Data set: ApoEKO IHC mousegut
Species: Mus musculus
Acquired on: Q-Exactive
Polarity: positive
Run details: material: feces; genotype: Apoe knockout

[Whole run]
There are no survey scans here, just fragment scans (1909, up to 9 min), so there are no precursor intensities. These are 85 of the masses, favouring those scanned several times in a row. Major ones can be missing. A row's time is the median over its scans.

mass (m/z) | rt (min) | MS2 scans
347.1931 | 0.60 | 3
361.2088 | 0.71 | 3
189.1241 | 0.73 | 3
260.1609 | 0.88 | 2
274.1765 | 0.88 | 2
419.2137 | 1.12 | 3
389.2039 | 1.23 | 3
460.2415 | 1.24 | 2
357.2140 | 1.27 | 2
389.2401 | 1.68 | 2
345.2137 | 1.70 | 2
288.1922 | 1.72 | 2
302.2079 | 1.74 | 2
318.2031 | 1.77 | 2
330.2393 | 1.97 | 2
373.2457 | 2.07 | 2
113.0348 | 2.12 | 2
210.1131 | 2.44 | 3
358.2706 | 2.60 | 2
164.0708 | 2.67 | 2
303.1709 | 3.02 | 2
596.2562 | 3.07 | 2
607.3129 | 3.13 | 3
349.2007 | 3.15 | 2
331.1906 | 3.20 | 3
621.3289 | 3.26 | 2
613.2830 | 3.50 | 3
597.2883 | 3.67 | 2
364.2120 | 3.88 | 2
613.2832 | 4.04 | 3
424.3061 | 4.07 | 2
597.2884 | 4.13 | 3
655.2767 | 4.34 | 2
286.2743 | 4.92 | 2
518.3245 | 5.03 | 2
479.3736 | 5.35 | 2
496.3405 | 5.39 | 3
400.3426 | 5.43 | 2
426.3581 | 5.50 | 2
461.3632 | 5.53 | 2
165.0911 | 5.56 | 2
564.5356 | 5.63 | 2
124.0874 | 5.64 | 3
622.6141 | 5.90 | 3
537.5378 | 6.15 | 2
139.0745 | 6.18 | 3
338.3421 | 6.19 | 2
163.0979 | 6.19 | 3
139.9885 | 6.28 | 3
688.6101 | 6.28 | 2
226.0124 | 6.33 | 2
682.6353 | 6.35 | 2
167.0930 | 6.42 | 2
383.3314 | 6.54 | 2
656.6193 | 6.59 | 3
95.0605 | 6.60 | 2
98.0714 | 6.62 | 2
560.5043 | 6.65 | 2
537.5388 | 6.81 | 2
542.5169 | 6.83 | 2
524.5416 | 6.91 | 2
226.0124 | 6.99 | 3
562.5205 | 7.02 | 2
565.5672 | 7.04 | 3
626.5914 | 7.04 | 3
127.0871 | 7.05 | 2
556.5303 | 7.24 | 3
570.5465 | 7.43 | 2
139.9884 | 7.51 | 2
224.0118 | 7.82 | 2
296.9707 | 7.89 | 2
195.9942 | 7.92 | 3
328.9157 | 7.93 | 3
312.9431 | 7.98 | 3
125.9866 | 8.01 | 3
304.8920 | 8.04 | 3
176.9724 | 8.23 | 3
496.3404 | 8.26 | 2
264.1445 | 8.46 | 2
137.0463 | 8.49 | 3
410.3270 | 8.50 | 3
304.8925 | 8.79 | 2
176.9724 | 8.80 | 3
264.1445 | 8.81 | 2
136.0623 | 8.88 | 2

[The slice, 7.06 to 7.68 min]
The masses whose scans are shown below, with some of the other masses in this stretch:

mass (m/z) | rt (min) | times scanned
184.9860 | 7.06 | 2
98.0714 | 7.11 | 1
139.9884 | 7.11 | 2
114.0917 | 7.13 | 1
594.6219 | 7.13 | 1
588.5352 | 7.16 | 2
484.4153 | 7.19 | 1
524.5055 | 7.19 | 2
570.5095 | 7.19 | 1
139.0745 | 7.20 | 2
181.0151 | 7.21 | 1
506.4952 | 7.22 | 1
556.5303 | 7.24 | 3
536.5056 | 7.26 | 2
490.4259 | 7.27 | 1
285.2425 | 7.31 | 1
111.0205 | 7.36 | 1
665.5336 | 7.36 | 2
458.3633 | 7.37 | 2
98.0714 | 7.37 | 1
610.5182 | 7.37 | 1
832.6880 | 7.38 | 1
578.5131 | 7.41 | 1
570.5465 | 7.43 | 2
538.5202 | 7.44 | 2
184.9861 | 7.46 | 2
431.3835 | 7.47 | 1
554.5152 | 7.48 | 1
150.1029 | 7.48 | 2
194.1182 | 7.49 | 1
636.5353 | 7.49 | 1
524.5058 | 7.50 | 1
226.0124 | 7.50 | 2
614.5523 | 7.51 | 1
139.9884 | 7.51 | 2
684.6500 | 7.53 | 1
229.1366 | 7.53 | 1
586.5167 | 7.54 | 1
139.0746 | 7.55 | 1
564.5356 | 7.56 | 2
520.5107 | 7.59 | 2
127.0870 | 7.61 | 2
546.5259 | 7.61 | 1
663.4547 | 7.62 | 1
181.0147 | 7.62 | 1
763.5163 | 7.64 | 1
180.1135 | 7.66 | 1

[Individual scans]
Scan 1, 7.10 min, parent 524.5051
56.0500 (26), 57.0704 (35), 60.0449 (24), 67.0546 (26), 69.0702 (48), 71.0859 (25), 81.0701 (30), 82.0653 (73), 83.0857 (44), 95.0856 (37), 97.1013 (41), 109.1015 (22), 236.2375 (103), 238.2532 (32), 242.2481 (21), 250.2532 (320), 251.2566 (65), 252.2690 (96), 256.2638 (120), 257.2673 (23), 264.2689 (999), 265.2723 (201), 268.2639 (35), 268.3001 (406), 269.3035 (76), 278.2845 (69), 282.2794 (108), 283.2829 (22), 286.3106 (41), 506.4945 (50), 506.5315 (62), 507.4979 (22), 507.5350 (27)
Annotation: ceramide; Cer 33:1;O2; C33H65NO3; [M+H]+. Only the total of carbons and double bonds is known.
Assigned peaks: m/z 69.0702 C5H9+; m/z 82.0653 C5H8N+; m/z 83.0857 C6H11+; m/z 97.1013 C7H13+; m/z 236.2375 C16H30N+; m/z 250.2532 C17H32N+; m/z 252.2690 C17H34N+; m/z 256.2638 C16H34NO+; m/z 264.2689 C18H34N+; m/z 268.3001 C18H38N+; m/z 278.2845 C19H36N+; m/z 282.2794 C18H36NO+; m/z 286.3106 C18H40NO+; m/z 506.4945 C33H64NO2+ (loss of H2O)

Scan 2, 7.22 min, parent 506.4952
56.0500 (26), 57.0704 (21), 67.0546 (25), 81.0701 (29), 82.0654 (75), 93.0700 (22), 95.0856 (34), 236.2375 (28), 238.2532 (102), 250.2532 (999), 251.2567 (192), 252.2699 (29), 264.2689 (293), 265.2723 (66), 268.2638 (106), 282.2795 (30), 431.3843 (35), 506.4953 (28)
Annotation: Elutes with scan 1, and the two masses fit one molecule, C33H65NO3, as [M+H]+ there and [M+H-H2O]+ here. The ion is then C33H64NO2+.
Assigned peaks: m/z 82.0654 C5H8N+; m/z 238.2532 C16H32N+; m/z 250.2532 C17H32N+; m/z 264.2689 C18H34N+; m/z 268.2638 C17H34NO+; m/z 506.4953 C33H64NO2+ (precursor)

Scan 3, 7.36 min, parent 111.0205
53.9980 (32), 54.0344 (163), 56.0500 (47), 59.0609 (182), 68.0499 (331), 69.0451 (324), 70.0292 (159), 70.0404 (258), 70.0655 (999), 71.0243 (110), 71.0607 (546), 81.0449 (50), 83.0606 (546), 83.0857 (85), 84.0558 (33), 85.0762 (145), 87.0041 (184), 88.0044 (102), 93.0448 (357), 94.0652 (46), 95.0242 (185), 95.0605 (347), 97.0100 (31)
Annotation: Small ions: 95.0242 C4H3N2O+, 71.0243 C2H3N2O+.

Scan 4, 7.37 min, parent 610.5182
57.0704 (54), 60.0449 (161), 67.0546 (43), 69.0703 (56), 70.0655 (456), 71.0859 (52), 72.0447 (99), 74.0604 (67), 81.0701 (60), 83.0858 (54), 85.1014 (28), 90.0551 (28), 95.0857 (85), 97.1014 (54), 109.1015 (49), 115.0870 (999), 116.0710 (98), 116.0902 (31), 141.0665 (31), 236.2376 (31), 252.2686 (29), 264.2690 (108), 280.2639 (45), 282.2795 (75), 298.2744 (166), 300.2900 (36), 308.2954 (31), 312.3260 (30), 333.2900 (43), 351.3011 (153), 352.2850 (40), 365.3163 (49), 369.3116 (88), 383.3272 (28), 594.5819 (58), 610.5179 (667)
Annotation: Best ion formula, uncertain: C38H69NNaO3+. This ion alone may not settle the call.

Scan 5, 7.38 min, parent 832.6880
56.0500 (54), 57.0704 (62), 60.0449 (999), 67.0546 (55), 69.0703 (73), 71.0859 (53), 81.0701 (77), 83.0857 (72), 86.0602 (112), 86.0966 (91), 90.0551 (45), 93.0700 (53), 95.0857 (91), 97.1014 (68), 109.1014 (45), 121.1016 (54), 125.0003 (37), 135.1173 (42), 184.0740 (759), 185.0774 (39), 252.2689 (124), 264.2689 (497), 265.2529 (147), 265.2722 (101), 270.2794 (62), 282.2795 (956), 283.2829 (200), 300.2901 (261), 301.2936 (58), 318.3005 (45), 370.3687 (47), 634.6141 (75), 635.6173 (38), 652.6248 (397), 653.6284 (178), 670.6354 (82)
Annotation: Mass differences fit C6H12O6 to 652.6248. Small ions: 121.1016 C9H13+, 97.1014 C7H13+, 95.0857 C7H11+, 93.0700 C7H9+, 86.0966 C5H12N+, 86.0602 C4H8NO+, 83.0857 C6H11+, 81.0701 C6H9+, 71.0859 C5H11+, 69.0703 C5H9+, 67.0546 C5H7+, 60.0449 C2H6NO+, 57.0704 C4H9+, 56.0500 C3H6N+.

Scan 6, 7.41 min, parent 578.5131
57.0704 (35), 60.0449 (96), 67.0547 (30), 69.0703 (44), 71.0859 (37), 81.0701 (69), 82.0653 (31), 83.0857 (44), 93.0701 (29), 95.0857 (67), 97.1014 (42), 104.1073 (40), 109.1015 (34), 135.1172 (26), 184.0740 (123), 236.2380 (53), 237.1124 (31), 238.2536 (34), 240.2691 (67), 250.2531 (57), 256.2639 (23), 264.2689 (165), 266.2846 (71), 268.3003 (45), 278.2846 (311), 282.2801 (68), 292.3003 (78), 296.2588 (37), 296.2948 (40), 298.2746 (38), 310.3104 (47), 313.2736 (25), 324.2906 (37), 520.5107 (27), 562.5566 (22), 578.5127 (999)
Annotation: Small ions: 135.1172 C10H15+, 109.1015 C8H13+, 104.1073 C5H14NO+, 97.1014 C7H13+, 95.0857 C7H11+, 93.0701 C7H9+, 83.0857 C6H11+, 82.0653 C5H8N+, 81.0701 C6H9+, 71.0859 C5H11+, 69.0703 C5H9+, 67.0547 C5H7+, 60.0449 C2H6NO+, 57.0704 C4H9+.

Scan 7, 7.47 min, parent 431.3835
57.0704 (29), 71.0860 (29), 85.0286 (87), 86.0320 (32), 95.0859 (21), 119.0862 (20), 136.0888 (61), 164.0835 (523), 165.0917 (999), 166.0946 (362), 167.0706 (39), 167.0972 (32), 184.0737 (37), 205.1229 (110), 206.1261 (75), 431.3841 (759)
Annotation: Formula candidates: C24H51N2O4+, score 0.16. Small ions: 165.0917 C10H13O2+, 85.0286 C4H5O2+.

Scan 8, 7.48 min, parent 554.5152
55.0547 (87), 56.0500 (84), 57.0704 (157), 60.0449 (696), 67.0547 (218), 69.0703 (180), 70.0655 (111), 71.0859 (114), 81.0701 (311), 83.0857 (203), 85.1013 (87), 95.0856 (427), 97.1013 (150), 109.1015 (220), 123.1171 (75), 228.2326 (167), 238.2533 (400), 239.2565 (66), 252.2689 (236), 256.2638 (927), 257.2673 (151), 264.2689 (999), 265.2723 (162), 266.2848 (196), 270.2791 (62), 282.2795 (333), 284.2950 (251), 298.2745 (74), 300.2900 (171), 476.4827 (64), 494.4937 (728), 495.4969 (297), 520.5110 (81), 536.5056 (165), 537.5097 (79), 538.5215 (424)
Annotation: Probably Cer 34:1;O3, C34H67NO4, as [M+H]+. (p = 0.72).
Assigned peaks: m/z 55.0547 C4H7+; m/z 56.0500 C3H6N+; m/z 57.0704 C4H9+; m/z 60.0449 C2H6NO+; m/z 67.0547 C5H7+; m/z 69.0703 C5H9+; m/z 70.0655 C4H8N+; m/z 71.0859 C5H11+; m/z 81.0701 C6H9+; m/z 83.0857 C6H11+; m/z 85.1013 C6H13+; m/z 95.0856 C7H11+; m/z 97.1013 C7H13+; m/z 109.1015 C8H13+; m/z 123.1171 C9H15+; m/z 228.2326 C14H30NO+; m/z 238.2533 C16H32N+; m/z 252.2689 C17H34N+; m/z 256.2638 C16H34NO+; m/z 264.2689 C18H34N+; m/z 266.2848 C18H36N+; m/z 270.2791 C17H36NO+; m/z 282.2795 C18H36NO+; m/z 284.2950 C18H38NO+; m/z 298.2745 C18H36NO2+; m/z 300.2900 C18H38NO2+; m/z 476.4827 C32H62NO+ (loss of C2H6O3); m/z 494.4937 C32H64NO2+ (loss of C2H4O2); m/z 536.5056 C34H66NO3+ (loss of H2O)

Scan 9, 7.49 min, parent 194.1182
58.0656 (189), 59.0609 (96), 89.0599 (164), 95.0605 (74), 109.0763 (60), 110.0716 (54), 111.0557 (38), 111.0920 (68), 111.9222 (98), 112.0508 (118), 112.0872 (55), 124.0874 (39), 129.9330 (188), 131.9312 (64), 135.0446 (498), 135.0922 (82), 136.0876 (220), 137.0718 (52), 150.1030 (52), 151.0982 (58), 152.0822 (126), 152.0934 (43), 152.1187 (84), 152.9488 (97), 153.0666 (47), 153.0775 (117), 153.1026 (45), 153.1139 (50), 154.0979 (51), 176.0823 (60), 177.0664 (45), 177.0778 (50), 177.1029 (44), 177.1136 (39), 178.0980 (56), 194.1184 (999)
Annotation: Best ion formula, uncertain: C11H16NO2+. A better scan would help confirm this.

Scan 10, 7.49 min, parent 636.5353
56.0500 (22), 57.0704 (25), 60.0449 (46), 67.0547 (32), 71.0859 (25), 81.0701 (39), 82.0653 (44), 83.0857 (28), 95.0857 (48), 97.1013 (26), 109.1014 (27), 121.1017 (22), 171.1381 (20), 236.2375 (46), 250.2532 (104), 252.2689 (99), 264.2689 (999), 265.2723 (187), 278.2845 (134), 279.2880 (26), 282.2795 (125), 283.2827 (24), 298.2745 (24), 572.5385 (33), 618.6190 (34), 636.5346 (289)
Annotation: Formula candidates: C42H70NO3+, score 0.76. Under C42H70NO3+: assigned product ions: 282.2795 C18H36NO+, 278.2845 C19H36N+, 264.2689 C18H34N+, 252.2689 C17H34N+, 250.2532 C17H32N+, 236.2375 C16H30N+, 95.0857 C7H11+, 82.0653 C5H8N+, 60.0449 C2H6NO+.

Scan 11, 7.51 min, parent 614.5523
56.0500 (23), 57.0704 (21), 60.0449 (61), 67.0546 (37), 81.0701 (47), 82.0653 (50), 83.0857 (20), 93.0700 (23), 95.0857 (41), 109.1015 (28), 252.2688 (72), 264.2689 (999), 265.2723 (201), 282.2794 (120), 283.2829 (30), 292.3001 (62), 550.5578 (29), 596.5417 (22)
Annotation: Level 4: C40H71NO3 | [M+H]+.
Assigned peaks: m/z 60.0449 C2H6NO+; m/z 81.0701 C6H9+; m/z 82.0653 C5H8N+; m/z 95.0857 C7H11+; m/z 252.2688 C17H34N+; m/z 264.2689 C18H34N+; m/z 282.2794 C18H36NO+; m/z 292.3001 C20H38N+

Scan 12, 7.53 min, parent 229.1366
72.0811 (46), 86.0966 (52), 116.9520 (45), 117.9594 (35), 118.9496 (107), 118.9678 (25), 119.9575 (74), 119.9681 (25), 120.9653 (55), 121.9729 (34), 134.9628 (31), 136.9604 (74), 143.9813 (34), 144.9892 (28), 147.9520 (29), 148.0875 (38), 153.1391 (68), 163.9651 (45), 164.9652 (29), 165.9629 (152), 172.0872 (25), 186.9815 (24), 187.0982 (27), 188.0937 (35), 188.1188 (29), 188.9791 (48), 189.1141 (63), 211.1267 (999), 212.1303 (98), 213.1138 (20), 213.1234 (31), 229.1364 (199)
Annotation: Formula candidates: C11H21N2OS+, score 0.38. Mass differences fit H2O to 211.1267. Small ions: 153.1391 C9H17N2+, 86.0966 C5H12N+.

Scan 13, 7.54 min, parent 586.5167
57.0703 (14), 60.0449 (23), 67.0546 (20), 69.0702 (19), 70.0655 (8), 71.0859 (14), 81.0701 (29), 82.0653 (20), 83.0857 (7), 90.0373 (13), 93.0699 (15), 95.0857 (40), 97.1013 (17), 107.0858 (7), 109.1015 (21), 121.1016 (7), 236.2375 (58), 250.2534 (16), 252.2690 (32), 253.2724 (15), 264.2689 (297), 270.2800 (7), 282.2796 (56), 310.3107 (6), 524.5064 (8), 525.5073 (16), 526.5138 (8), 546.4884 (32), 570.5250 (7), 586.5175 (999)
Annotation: A weak lead: Cer 36:2;O2, C36H69NO3, [M+Na]+. (p = 0.52).
Assigned peaks: m/z 57.0703 C4H9+; m/z 60.0449 C2H6NO+; m/z 67.0546 C5H7+; m/z 69.0702 C5H9+; m/z 71.0859 C5H11+; m/z 81.0701 C6H9+; m/z 82.0653 C5H8N+; m/z 93.0699 C7H9+; m/z 95.0857 C7H11+; m/z 97.1013 C7H13+; m/z 109.1015 C8H13+; m/z 236.2375 C16H30N+; m/z 250.2534 C17H32N+; m/z 252.2690 C17H34N+; m/z 264.2689 C18H34N+; m/z 282.2796 C18H36NO+; m/z 586.5175 C36H69NNaO3+ (precursor)

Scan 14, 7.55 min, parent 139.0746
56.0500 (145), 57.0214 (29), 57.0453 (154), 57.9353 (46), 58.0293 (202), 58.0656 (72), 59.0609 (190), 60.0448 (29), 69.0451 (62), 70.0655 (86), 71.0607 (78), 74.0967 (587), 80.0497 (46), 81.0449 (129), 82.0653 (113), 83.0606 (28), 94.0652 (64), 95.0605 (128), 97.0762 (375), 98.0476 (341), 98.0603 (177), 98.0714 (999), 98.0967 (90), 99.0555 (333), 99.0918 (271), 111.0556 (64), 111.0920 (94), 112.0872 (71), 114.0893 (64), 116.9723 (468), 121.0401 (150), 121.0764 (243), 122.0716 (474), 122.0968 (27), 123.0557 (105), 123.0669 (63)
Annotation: Small ions: 123.0557 C6H7N2O+, 122.0716 C6H8N3+, 111.0556 C5H7N2O+, 99.0555 C4H7N2O+, 98.0714 C4H8N3+, 98.0603 C5H8NO+, 97.0762 C5H9N2+, 95.0605 C5H7N2+, 94.0652 C6H8N+, 82.0653 C5H8N+, 81.0449 C4H5N2+, 74.0967 C4H12N+, 71.0607 C3H7N2+, 70.0655 C4H8N+, 69.0451 C3H5N2+, 59.0609 C2H7N2+, 58.0656 C3H8N+.

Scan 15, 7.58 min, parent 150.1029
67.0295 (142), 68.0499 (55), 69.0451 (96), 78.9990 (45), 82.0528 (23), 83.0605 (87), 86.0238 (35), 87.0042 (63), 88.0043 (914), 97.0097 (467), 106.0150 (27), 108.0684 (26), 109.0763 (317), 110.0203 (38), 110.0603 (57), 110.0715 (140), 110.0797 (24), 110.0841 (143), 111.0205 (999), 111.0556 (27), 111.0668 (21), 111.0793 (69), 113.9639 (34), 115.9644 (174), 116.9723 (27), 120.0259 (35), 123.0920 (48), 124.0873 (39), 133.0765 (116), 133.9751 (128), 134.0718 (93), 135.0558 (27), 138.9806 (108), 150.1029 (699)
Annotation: Ion formula C8H12N3+; adduct and structure open. A better scan would help confirm this. Much of the strong signal is not assigned to this ion.

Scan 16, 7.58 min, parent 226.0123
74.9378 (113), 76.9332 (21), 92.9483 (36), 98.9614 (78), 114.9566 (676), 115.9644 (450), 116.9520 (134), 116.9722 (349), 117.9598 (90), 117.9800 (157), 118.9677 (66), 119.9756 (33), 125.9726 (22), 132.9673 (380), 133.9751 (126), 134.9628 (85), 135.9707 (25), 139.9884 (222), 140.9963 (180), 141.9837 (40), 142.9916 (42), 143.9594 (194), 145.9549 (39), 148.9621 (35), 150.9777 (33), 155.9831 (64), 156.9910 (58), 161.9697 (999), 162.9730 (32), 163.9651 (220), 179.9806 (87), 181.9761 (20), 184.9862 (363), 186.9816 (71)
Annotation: Likely inorganic or metal-containing ion. (p = 0.80)

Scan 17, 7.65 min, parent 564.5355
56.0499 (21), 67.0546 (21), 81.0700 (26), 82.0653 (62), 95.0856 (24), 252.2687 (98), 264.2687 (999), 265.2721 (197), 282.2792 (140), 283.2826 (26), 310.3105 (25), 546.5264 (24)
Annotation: Comes out with scan 13, and together they fit one molecule, C36H69NO3, as [M+Na]+ there and [M+H]+ here. Lipid: Cer 18:1;O2/18:1 (C36H69NO3, [M+H]+).
Assigned peaks: m/z 82.0653 C5H8N+; m/z 252.2687 C17H34N+; m/z 264.2687 C18H34N+; m/z 282.2792 C18H36NO+

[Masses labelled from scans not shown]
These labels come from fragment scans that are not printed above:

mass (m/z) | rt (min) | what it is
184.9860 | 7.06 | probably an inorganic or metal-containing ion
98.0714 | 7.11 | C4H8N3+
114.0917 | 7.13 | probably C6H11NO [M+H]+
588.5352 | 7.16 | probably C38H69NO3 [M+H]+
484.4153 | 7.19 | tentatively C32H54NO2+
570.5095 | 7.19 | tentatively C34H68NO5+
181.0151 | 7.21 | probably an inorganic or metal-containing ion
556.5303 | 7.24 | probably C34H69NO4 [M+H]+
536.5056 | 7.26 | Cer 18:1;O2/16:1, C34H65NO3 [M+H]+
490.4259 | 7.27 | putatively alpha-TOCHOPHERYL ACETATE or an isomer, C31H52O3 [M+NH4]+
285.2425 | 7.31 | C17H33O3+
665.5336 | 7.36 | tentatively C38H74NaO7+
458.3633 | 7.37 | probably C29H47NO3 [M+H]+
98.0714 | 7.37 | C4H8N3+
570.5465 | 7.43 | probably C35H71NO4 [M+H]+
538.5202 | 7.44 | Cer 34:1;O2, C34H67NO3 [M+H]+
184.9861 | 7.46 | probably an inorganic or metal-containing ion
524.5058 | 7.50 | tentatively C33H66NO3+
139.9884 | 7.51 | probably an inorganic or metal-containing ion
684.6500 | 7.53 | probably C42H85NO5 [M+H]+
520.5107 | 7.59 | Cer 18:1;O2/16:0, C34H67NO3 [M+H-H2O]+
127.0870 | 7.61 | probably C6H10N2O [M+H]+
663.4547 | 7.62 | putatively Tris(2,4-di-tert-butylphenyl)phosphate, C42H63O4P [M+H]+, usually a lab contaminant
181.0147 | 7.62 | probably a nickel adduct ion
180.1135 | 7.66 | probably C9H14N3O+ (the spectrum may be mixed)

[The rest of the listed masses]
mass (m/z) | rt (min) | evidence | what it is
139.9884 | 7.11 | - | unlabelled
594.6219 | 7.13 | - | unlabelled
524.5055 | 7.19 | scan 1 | Cer 33:1;O2, C33H65NO3 [M+H]+
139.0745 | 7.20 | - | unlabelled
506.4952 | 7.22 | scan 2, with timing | probably [M+H-H2O]+ of the molecule that gives 524.5055 (Cer 33:1;O2)
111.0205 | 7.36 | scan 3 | unlabelled
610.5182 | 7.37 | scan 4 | tentatively C38H69NNaO3+
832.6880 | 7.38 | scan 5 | unlabelled
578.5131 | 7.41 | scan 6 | unlabelled
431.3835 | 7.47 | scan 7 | unlabelled
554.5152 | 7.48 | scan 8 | likely Cer 34:1;O3, C34H67NO4 [M+H]+
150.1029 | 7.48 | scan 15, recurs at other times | probably C8H12N3+ (the spectrum may be mixed) (perhaps background, or a peak's tail)
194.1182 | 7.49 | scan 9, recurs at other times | tentatively C11H16NO2+ (perhaps background, or a peak's tail)
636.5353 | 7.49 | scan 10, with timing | probably [M+Na]+ of the molecule that gives 614.5523 (C40H71NO3)
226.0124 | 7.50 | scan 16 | probably an inorganic or metal-containing ion
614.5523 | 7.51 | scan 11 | probably C40H71NO3 [M+H]+
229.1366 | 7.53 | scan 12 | unlabelled
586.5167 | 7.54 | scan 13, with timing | probably [M+Na]+ of the molecule that gives 564.5356 (Cer 18:1;O2/18:1)
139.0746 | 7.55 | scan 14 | unlabelled
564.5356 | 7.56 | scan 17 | Cer 18:1;O2/18:1, C36H69NO3 [M+H]+
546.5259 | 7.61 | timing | probably [M+H-H2O]+ of the molecule that gives 564.5356 (Cer 18:1;O2/18:1)
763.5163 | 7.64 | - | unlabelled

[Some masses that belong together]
- At 7.19 min, 2 masses probably come from one molecule, Cer 33:1;O2 (C33H65NO3): 524.5055 [M+H]+ and 506.4952 [M+H-H2O]+.
- At 7.51 min, 2 masses probably come from one molecule, C40H71NO3: 614.5523 [M+H]+ and 636.5353 [M+Na]+.
- At 7.56 min, 3 masses probably come from one molecule, Cer 18:1;O2/18:1 (C36H69NO3): 564.5356 [M+H]+, 586.5167 [M+Na]+ and 546.5259 [M+H-H2O]+.